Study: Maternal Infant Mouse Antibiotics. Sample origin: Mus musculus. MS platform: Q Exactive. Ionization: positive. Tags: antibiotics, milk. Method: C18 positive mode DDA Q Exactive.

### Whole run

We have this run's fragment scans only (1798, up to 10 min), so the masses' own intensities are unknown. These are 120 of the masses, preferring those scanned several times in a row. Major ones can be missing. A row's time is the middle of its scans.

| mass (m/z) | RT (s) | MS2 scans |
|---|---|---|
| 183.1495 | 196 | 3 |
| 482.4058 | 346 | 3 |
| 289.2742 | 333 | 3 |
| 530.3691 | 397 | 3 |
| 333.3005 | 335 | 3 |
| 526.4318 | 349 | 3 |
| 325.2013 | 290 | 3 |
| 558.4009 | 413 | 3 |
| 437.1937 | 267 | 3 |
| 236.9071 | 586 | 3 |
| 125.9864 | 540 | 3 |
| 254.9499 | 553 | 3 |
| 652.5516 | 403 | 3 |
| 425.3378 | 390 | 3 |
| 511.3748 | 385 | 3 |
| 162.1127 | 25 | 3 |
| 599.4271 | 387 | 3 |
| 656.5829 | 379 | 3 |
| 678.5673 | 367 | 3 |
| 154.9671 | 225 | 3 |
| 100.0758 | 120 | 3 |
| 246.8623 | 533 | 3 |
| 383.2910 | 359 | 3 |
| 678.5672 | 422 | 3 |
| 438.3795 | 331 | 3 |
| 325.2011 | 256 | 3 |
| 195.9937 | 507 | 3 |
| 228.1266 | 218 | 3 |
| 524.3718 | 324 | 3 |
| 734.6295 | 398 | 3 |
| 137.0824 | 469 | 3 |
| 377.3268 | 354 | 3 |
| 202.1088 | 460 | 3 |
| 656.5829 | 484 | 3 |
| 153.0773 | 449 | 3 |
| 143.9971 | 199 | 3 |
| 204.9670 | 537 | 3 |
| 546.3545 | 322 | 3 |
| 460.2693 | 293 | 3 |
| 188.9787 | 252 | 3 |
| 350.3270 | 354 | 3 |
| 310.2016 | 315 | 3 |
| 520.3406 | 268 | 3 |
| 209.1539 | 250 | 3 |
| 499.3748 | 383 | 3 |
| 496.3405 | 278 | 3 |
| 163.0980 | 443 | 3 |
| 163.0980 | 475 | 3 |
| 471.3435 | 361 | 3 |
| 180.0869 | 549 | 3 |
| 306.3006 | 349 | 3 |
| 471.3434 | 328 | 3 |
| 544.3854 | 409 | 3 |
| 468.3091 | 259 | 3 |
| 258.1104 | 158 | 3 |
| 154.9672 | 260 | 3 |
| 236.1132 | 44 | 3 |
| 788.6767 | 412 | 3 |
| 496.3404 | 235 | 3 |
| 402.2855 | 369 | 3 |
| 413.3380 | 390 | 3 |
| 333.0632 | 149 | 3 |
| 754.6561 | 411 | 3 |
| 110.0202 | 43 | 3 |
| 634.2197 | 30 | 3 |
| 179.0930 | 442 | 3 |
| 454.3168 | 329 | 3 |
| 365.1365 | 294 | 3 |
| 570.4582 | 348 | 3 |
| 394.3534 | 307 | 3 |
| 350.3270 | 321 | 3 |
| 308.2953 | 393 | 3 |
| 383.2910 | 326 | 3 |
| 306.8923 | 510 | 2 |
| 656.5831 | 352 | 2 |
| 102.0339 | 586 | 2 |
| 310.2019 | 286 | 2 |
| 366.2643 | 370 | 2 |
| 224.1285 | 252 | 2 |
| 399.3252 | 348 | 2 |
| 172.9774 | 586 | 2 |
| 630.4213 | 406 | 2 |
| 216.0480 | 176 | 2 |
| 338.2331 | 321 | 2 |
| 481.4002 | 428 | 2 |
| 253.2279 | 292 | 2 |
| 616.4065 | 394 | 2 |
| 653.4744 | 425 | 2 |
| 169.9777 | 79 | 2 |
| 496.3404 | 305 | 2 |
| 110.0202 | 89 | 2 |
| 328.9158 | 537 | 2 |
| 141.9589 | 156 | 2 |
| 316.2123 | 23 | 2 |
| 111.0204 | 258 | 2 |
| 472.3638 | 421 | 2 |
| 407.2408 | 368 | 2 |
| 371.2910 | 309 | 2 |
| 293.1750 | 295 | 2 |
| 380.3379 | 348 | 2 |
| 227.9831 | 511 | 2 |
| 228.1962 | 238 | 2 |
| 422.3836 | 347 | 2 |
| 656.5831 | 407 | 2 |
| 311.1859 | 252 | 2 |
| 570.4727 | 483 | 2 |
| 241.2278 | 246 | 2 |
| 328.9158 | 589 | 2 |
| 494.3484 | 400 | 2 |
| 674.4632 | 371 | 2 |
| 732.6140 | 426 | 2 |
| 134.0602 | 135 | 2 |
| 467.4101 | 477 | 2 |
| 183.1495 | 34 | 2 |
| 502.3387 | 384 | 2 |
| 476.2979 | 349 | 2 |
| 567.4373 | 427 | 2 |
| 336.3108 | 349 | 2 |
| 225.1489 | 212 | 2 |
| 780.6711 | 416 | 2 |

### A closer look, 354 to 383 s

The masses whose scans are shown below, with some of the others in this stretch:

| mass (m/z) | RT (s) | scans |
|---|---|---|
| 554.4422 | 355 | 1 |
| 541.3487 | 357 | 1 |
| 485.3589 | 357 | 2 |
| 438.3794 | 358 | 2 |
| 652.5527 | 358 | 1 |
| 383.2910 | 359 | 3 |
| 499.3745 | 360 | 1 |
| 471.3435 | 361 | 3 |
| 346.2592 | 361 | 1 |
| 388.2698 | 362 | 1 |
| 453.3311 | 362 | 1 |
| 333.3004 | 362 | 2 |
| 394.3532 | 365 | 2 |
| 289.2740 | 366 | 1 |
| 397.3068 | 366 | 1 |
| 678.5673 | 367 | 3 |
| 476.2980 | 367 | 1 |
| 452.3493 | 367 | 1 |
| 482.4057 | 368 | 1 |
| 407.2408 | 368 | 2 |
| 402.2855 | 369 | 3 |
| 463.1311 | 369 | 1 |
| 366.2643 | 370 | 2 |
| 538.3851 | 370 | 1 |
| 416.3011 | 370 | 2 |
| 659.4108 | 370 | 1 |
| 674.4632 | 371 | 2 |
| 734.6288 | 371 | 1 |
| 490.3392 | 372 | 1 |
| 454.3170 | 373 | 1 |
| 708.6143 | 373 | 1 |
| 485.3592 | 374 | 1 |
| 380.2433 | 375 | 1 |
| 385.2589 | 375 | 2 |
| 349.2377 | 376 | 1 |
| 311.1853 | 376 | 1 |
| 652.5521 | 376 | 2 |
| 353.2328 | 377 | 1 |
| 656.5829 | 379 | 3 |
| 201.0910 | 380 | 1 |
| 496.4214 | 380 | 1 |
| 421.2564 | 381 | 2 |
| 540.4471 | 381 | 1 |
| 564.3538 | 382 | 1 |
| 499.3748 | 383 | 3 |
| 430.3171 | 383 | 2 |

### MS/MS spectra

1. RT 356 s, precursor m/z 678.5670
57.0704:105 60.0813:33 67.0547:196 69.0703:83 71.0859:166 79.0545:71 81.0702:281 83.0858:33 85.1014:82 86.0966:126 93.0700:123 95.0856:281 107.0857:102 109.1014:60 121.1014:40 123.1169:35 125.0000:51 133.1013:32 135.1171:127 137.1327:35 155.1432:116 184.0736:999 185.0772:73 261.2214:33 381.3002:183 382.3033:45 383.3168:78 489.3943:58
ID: Fragments with one fitting formula: 155.1432 C10H19O+, 135.1171 C10H15+, 109.1014 C8H13+, 107.0857 C8H11+, 95.0856 C7H11+, 93.0700 C7H9+, 86.0966 C5H12N+, 85.1014 C6H13+, 81.0702 C6H9+, 79.0545 C6H7+, 71.0859 C5H11+, 69.0703 C5H9+, 67.0547 C5H7+, 57.0704 C4H9+.

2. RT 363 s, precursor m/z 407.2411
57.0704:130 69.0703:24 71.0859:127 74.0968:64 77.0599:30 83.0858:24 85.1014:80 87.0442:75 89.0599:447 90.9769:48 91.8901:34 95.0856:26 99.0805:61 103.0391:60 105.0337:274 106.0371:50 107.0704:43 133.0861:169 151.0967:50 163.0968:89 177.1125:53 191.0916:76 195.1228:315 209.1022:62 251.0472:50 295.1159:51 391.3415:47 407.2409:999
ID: Ion formula probably C21H36NaO6+. This ion alone may not settle the call. Confidence 0.56.
Peaks:
  407.2409: C21H36NaO6+ precursor
  295.1159: C13H20NaO6+
  209.1022: C8H17O6+
  195.1228: C8H19O5+
  191.0916: C8H15O5+
  163.0968: C7H15O4+
  151.0967: C6H15O4+
  107.0704: C4H11O3+
  105.0337: C7H5O+
  103.0391: C4H7O3+
  99.0805: C6H11O+
  95.0856: C7H11+
  87.0442: C4H7O2+
  85.1014: C6H13+
  83.0858: C6H11+
  77.0599: C3H9O2+
  71.0859: C5H11+
  69.0703: C5H9+
  57.0704: C4H9+

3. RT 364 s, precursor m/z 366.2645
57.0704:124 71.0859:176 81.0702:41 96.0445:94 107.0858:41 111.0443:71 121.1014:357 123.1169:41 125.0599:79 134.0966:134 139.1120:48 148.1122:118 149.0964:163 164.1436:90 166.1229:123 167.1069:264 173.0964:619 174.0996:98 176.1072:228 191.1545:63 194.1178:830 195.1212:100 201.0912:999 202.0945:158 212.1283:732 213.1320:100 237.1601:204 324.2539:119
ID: C21H36NO4+; most likely C21H35NO4 as [M+H]+. No structure assigned. Confidence 0.83.
Peaks:
  324.2539: C19H34NO3+ (loss of C2H2O)
  212.1283: C11H18NO3+
  201.0912: C13H13O2+
  194.1178: C11H16NO2+
  176.1072: C11H14NO+
  173.0964: C12H13O+
  167.1069: C10H15O2+
  166.1229: C10H16NO+
  164.1436: C11H18N+
  149.0964: C10H13O+
  148.1122: C10H14N+
  139.1120: C9H15O+
  134.0966: C9H12N+
  125.0599: C7H9O2+
  123.1169: C9H15+
  121.1014: C9H13+
  111.0443: C6H7O2+
  107.0858: C8H11+
  96.0445: C5H6NO+
  81.0702: C6H9+
  71.0859: C5H11+
  57.0704: C4H9+

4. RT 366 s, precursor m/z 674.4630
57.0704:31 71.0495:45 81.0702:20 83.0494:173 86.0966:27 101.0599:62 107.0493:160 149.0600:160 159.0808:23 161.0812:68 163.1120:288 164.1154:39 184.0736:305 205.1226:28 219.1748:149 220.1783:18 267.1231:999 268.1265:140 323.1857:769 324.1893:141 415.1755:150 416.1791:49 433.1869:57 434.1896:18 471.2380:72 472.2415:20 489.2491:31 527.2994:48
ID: Fragments with one fitting formula: 163.1120 C11H15O+, 161.0812 C7H13O4+, 107.0493 C7H7O+, 101.0599 C5H9O2+, 83.0494 C5H7O+.

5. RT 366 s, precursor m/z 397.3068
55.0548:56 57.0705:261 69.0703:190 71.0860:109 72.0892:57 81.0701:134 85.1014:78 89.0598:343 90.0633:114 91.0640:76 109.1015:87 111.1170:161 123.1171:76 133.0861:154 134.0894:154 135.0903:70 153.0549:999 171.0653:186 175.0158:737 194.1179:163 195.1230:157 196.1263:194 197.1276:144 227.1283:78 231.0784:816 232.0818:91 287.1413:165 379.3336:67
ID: Ion formula probably C22H41N2O4+. The call may need more than this one scan. Confidence 0.67.
Peaks:
  227.1283: C12H19O4+
  194.1179: C11H16NO2+
  171.0653: C8H11O4+
  153.0549: C8H9O3+
  123.1171: C9H15+
  111.1170: C8H15+
  109.1015: C8H13+
  85.1014: C6H13+
  81.0701: C6H9+
  71.0860: C5H11+
  69.0703: C5H9+
  57.0705: C4H9+
  55.0548: C4H7+

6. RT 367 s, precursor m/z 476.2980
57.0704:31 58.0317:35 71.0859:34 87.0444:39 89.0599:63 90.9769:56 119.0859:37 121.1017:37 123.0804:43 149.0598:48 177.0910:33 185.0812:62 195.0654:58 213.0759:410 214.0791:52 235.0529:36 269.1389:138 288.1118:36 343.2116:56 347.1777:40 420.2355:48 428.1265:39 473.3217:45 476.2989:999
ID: Ion formula probably C25H43NNaO6+. A better scan would help confirm this. Confidence 0.59.
Peaks:
  476.2989: C25H43NNaO6+ precursor
  420.2355: C21H35NNaO6+ (loss of C4H8)
  343.2116: C18H31O6+
  269.1389: C14H21O5+
  213.0759: C10H13O5+
  195.0654: C10H11O4+
  185.0812: C9H13O4+
  177.0910: C11H13O2+
  149.0598: C9H9O2+
  123.0804: C8H11O+
  121.1017: C9H13+
  119.0859: C9H11+
  87.0444: C4H7O2+
  71.0859: C5H11+
  57.0704: C4H9+

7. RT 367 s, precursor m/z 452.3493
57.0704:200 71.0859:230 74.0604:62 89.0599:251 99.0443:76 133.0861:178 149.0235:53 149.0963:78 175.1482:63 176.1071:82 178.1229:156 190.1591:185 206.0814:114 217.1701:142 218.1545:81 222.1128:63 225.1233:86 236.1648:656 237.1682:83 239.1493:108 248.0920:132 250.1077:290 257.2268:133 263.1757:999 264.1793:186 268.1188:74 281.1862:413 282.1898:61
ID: Fragments with one fitting formula: 149.0963 C10H13O+, 133.0861 C6H13O3+, 99.0443 C5H7O2+, 89.0599 C4H9O2+, 74.0604 C3H8NO+, 71.0859 C5H11+, 57.0704 C4H9+.

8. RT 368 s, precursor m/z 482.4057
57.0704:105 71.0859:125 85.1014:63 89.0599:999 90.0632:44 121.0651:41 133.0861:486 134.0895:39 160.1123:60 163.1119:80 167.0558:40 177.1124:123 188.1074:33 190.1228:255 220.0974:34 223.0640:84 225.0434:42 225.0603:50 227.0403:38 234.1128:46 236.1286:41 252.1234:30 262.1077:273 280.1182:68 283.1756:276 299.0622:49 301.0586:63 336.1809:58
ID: Composition C25H56NO7+; not identified further. Confidence 0.94. Likely class: Organooxygen compounds. A better scan would help confirm this.
Peaks:
  283.1756: C12H27O7+
  190.1228: C12H16NO+
  163.1119: C11H15O+
  160.1123: C11H14N+
  121.0651: C8H9O+
  85.1014: C6H13+
  71.0859: C5H11+
  57.0704: C4H9+

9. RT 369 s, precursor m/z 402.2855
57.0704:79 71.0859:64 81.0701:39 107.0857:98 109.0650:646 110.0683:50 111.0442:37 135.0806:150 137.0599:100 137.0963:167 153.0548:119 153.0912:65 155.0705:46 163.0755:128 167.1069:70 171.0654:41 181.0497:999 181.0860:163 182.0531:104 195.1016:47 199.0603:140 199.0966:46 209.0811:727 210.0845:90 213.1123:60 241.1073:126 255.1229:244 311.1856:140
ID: C21H40NO6+; most likely C21H36O6 as [M+NH4]+. No structure assigned. A better scan would help confirm this. Confidence 0.90.
Ranked candidates for C21H36O6 [M+NH4]+:
  0.18 tributyl cyclohexane-1,2,4-tricarboxylate, CCCCOC(=O)C1CCC(C(=O)OCCCC)C(C(=O)OCCCC)C1
  0.11 tributyl cyclohexane-1,2,3-tricarboxylate, CCCCOC(=O)C1CCCC(C(=O)OCCCC)C1C(=O)OCCCC
  0.09 tributyl cyclohexane-1,3,5-tricarboxylate, CCCCOC(=O)C1CC(C(=O)OCCCC)CC(C(=O)OCCCC)C1
  0.07 tris(2-methylpropyl) cyclohexane-1,2,3-tricarboxylate, CC(C)COC(=O)C1CCCC(C(=O)OCC(C)C)C1C(=O)OCC(C)C
  0.05 tris(2-methylpropyl) cyclohexane-1,3,5-tricarboxylate, CC(C)COC(=O)C1CC(C(=O)OCC(C)C)CC(C(=O)OCC(C)C)C1
  0.50 something else
Peaks:
  213.1123: C11H17O4+
  209.0811: C11H13O4+
  199.0966: C10H15O4+
  199.0603: C9H11O5+
  195.1016: C11H15O3+
  181.0860: C10H13O3+
  181.0497: C9H9O4+
  171.0654: C8H11O4+
  167.1069: C10H15O2+
  163.0755: C10H11O2+
  155.0705: C8H11O3+
  153.0912: C9H13O2+
  153.0548: C8H9O3+
  137.0963: C9H13O+
  137.0599: C8H9O2+
  135.0806: C9H11O+
  109.0650: C7H9O+
  107.0857: C8H11+
  71.0859: C5H11+
  57.0704: C4H9+

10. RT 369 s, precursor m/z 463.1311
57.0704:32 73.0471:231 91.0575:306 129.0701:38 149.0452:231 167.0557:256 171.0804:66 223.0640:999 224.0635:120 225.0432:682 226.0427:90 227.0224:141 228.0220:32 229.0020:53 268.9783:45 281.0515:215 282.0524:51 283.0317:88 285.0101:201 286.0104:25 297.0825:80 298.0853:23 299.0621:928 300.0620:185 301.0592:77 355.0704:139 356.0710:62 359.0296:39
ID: Fragments with one fitting formula: 149.0452 C5H9O5+. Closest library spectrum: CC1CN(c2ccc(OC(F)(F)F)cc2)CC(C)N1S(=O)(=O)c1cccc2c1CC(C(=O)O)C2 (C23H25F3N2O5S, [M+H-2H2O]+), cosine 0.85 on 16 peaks; too weak to name it.

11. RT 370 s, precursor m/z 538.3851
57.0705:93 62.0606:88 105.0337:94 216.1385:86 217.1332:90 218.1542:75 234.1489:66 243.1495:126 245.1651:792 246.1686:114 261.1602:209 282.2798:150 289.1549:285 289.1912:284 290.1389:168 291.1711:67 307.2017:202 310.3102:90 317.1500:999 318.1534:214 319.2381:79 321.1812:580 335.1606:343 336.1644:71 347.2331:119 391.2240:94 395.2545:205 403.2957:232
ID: Fragments with one fitting formula: 62.0606 C2H8NO+, 57.0705 C4H9+.

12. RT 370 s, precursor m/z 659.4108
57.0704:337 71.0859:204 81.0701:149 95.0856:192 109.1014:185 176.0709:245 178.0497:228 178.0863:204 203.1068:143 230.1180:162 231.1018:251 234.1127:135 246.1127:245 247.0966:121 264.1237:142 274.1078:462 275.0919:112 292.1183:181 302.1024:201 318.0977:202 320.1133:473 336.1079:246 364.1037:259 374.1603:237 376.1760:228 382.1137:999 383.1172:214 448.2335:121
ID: Fragments with one fitting formula: 109.1014 C8H13+, 95.0856 C7H11+, 81.0701 C6H9+, 71.0859 C5H11+, 57.0704 C4H9+.

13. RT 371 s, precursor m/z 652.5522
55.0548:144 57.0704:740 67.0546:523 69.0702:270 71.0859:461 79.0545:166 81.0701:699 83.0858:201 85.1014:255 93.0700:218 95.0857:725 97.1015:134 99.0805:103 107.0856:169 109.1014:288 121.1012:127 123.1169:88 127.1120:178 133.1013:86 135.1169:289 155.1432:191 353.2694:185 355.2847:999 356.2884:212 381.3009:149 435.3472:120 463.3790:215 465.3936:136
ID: Lipid: TG 36:2 (C39H70O6, [M+NH4]+). Only the total of carbons and double bonds is known.
Peaks:
  465.3936: C29H53O4+
  463.3790: C29H51O4+
  435.3472: C27H47O4+
  381.3009: C23H41O4+
  355.2847: C21H39O4+
  353.2694: C21H37O4+
  155.1432: C10H19O+
  135.1169: C10H15+
  133.1013: C10H13+
  127.1120: C8H15O+
  123.1169: C9H15+
  121.1012: C9H13+
  109.1014: C8H13+
  107.0856: C8H11+
  99.0805: C6H11O+
  97.1015: C7H13+
  95.0857: C7H11+
  93.0700: C7H9+
  85.1014: C6H13+
  83.0858: C6H11+
  81.0701: C6H9+
  79.0545: C6H7+
  71.0859: C5H11+
  69.0702: C5H9+
  67.0546: C5H7+
  57.0704: C4H9+
  55.0548: C4H7+

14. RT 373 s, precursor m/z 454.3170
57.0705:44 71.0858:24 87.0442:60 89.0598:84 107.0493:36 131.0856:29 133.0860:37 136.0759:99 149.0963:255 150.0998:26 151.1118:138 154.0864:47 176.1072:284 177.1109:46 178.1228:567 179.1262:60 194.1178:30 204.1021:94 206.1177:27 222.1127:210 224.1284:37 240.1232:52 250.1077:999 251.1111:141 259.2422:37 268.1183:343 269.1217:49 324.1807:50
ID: Ion formula probably C25H44NO6+. This ion alone may not settle the call. Confidence 0.66.
Peaks:
  324.1807: C17H26NO5+
  268.1183: C13H18NO5+
  240.1232: C12H18NO4+
  222.1127: C12H16NO3+
  204.1021: C12H14NO2+
  178.1228: C11H16NO+
  176.1072: C11H14NO+
  154.0864: C8H12NO2+
  151.1118: C10H15O+
  149.0963: C10H13O+
  136.0759: C8H10NO+
  87.0442: C4H7O2+
  57.0705: C4H9+

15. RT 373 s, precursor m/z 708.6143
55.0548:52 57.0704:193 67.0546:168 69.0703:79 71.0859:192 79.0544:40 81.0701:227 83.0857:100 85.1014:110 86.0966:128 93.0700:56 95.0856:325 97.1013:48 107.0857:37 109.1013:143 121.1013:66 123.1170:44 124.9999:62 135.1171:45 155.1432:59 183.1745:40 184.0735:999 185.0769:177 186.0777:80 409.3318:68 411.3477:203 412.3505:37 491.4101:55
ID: Precursor ion composition C43H82NO6+; no structure assigned.
Peaks:
  491.4101: C31H55O4+
  411.3477: C25H47O4+
  409.3318: C25H45O4+
  155.1432: C10H19O+
  135.1171: C10H15+
  123.1170: C9H15+
  121.1013: C9H13+
  109.1013: C8H13+
  97.1013: C7H13+
  95.0856: C7H11+
  93.0700: C7H9+
  85.1014: C6H13+
  83.0857: C6H11+
  81.0701: C6H9+
  71.0859: C5H11+
  69.0703: C5H9+
  67.0546: C5H7+
  57.0704: C4H9+
  55.0548: C4H7+

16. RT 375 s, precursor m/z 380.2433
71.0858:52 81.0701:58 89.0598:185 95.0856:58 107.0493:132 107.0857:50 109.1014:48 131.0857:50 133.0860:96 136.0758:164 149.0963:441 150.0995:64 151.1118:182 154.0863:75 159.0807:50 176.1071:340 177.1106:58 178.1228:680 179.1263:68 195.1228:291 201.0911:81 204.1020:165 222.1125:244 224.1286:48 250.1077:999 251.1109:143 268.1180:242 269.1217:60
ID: C21H34NO5+; most likely C21H33NO5 as [M+H]+. No structure assigned. Confidence 0.85.
Peaks:
  268.1180: C13H18NO5+
  250.1077: C13H16NO4+
  224.1286: C12H18NO3+
  222.1125: C12H16NO3+
  204.1020: C12H14NO2+
  201.0911: C13H13O2+
  195.1228: C8H19O5+
  178.1228: C11H16NO+
  176.1071: C11H14NO+
  159.0807: C11H11O+
  154.0863: C8H12NO2+
  151.1118: C10H15O+
  149.0963: C10H13O+
  136.0758: C8H10NO+
  131.0857: C10H11+
  109.1014: C8H13+
  107.0857: C8H11+
  107.0493: C7H7O+
  95.0856: C7H11+
  81.0701: C6H9+
  71.0858: C5H11+

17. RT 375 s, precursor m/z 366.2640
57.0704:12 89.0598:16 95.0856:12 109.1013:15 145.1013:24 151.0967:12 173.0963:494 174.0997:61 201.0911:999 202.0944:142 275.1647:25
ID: C21H36NO4+; most likely C21H32O4 as [M+NH4]+. No structure assigned. Confidence 0.95.
Peaks:
  201.0911: C13H13O2+
  173.0963: C12H13O+

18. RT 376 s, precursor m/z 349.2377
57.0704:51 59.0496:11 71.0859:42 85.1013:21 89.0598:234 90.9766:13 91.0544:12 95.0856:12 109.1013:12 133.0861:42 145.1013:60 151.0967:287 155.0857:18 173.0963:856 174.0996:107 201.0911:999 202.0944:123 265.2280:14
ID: C21H33O4+; most likely C21H32O4 as [M+H]+. No structure assigned. Confidence 0.94.
Peaks:
  173.0963: C12H13O+
  151.0967: C6H15O4+
  145.1013: C11H13+
  71.0859: C5H11+
  57.0704: C4H9+

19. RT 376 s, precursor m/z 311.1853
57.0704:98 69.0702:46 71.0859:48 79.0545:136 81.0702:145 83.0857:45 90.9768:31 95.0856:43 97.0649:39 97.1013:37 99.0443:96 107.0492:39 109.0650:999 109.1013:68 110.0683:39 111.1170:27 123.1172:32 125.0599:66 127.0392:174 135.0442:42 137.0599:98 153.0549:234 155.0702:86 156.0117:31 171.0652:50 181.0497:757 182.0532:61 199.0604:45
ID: C17H27O5+; most likely C17H26O5 as [M+H]+. No structure assigned. Confidence 0.87.
Ranked candidates for C17H26O5 [M+H]+:
  0.11 CC(C)COC(=O)C1=C(C(=O)OCC(C)C)C2(C)CCC1O2
  0.05 dibutyl 3-oxatricyclo[3.2.1.02,4]octane-6,7-dicarboxylate, CCCCOC(=O)C1C2CC(C3OC23)C1C(=O)OCCCC
  0.84 something else
Peaks:
  199.0604: C9H11O5+
  181.0497: C9H9O4+
  171.0652: C8H11O4+
  155.0702: C8H11O3+
  153.0549: C8H9O3+
  137.0599: C8H9O2+
  135.0442: C8H7O2+
  127.0392: C6H7O3+
  125.0599: C7H9O2+
  109.1013: C8H13+
  109.0650: C7H9O+
  99.0443: C5H7O2+
  95.0856: C7H11+
  83.0857: C6H11+
  81.0702: C6H9+
  79.0545: C6H7+
  71.0859: C5H11+
  69.0702: C5H9+
  57.0704: C4H9+

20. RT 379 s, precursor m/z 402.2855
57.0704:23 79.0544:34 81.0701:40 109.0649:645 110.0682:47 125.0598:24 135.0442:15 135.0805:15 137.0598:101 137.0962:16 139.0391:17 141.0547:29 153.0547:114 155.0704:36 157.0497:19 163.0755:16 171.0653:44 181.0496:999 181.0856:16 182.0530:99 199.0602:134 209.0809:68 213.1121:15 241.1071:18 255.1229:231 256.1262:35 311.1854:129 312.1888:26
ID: C21H40NO6+; most likely C21H36O6 as [M+NH4]+. No structure assigned. Confidence 0.98.
Ranked candidates for C21H36O6 [M+NH4]+:
  0.22 tributyl cyclohexane-1,2,4-tricarboxylate, CCCCOC(=O)C1CCC(C(=O)OCCCC)C(C(=O)OCCCC)C1
  0.13 tributyl cyclohexane-1,2,3-tricarboxylate, CCCCOC(=O)C1CCCC(C(=O)OCCCC)C1C(=O)OCCCC
  0.11 tributyl cyclohexane-1,3,5-tricarboxylate, CCCCOC(=O)C1CC(C(=O)OCCCC)CC(C(=O)OCCCC)C1
  0.09 tris(2-methylpropyl) cyclohexane-1,2,3-tricarboxylate, CC(C)COC(=O)C1CCCC(C(=O)OCC(C)C)C1C(=O)OCC(C)C
  0.07 tris(2-methylpropyl) cyclohexane-1,3,5-tricarboxylate, CC(C)COC(=O)C1CC(C(=O)OCC(C)C)CC(C(=O)OCC(C)C)C1
  0.38 something else
Peaks:
  209.0809: C11H13O4+
  199.0602: C9H11O5+
  181.0496: C9H9O4+
  171.0653: C8H11O4+
  153.0547: C8H9O3+
  137.0598: C8H9O2+
  109.0649: C7H9O+
  81.0701: C6H9+

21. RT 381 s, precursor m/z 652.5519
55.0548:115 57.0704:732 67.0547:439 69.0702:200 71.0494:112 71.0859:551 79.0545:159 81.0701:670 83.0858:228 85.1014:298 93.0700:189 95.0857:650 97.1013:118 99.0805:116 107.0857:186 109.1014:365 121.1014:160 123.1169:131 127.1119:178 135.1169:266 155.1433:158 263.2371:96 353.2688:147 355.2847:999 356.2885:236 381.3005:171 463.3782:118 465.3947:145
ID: C39H74NO6+; most likely C39H70O6 as [M+NH4]+. No structure assigned. Confidence 0.94. Likely class: Glycerolipids.
Peaks:
  465.3947: C29H53O4+
  463.3782: C29H51O4+
  381.3005: C23H41O4+
  355.2847: C21H39O4+
  353.2688: C21H37O4+
  263.2371: C18H31O+
  155.1433: C10H19O+
  135.1169: C10H15+
  127.1119: C8H15O+
  123.1169: C9H15+
  121.1014: C9H13+
  109.1014: C8H13+
  107.0857: C8H11+
  99.0805: C6H11O+
  97.1013: C7H13+
  95.0857: C7H11+
  93.0700: C7H9+
  85.1014: C6H13+
  83.0858: C6H11+
  81.0701: C6H9+
  79.0545: C6H7+
  71.0859: C5H11+
  71.0494: C4H7O+
  69.0702: C5H9+
  67.0547: C5H7+
  57.0704: C4H9+
  55.0548: C4H7+

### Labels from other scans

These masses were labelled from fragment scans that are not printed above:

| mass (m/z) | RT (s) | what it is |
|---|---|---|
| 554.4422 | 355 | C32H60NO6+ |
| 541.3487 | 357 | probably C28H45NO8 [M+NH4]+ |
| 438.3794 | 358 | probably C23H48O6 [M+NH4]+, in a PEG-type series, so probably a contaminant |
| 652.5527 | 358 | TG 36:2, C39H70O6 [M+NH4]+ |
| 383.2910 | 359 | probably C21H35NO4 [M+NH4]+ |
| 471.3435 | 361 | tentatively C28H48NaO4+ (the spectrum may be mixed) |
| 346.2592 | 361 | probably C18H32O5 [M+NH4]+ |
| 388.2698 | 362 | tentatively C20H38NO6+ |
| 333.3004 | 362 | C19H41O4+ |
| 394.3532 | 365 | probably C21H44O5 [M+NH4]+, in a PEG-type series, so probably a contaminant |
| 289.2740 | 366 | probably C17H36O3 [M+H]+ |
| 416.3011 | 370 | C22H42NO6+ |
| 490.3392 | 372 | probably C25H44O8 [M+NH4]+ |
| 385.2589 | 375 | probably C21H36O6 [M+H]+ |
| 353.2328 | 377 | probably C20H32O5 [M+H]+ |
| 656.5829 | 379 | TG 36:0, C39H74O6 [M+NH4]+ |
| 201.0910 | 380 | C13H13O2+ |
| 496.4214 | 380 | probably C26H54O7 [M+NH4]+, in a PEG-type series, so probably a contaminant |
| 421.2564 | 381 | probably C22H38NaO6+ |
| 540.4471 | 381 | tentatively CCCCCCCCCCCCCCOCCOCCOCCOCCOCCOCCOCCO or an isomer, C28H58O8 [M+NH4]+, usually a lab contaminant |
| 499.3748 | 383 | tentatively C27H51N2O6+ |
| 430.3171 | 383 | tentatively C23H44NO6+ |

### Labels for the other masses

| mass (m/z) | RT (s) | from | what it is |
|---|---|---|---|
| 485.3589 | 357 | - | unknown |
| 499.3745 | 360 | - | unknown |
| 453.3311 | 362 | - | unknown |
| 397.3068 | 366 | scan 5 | tentatively C22H41N2O4+ |
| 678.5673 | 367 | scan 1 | unknown |
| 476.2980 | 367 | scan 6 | tentatively C25H43NNaO6+ |
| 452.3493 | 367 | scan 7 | unknown |
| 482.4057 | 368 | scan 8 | probably C25H56NO7+, in a PEG-type series, so probably a contaminant |
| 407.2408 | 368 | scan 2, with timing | probably [M+Na]+ of the molecule that gives 402.2855 (C21H36O6) |
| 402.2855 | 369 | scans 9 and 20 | probably C21H36O6 [M+NH4]+ |
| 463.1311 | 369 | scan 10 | unknown |
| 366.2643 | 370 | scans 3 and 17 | probably C21H35NO4 [M+H]+ |
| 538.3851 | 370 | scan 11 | unknown |
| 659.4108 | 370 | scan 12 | unknown |
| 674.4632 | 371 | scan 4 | unknown |
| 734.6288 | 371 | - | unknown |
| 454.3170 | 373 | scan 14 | tentatively C25H44NO6+ |
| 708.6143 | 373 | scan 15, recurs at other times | C43H82NO6+ (perhaps background, or a peak's tail) |
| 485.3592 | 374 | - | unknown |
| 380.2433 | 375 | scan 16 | probably C21H33NO5 [M+H]+ |
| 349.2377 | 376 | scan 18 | probably C21H32O4 [M+H]+ |
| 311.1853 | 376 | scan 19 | probably C17H26O5 [M+H]+ |
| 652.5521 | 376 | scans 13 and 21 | TG 36:2, C39H70O6 [M+NH4]+ |
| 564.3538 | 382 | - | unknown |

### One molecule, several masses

- At 369 s, 2 masses probably come from one molecule, C21H36O6: 402.2855 [M+NH4]+ and 407.2408 [M+Na]+.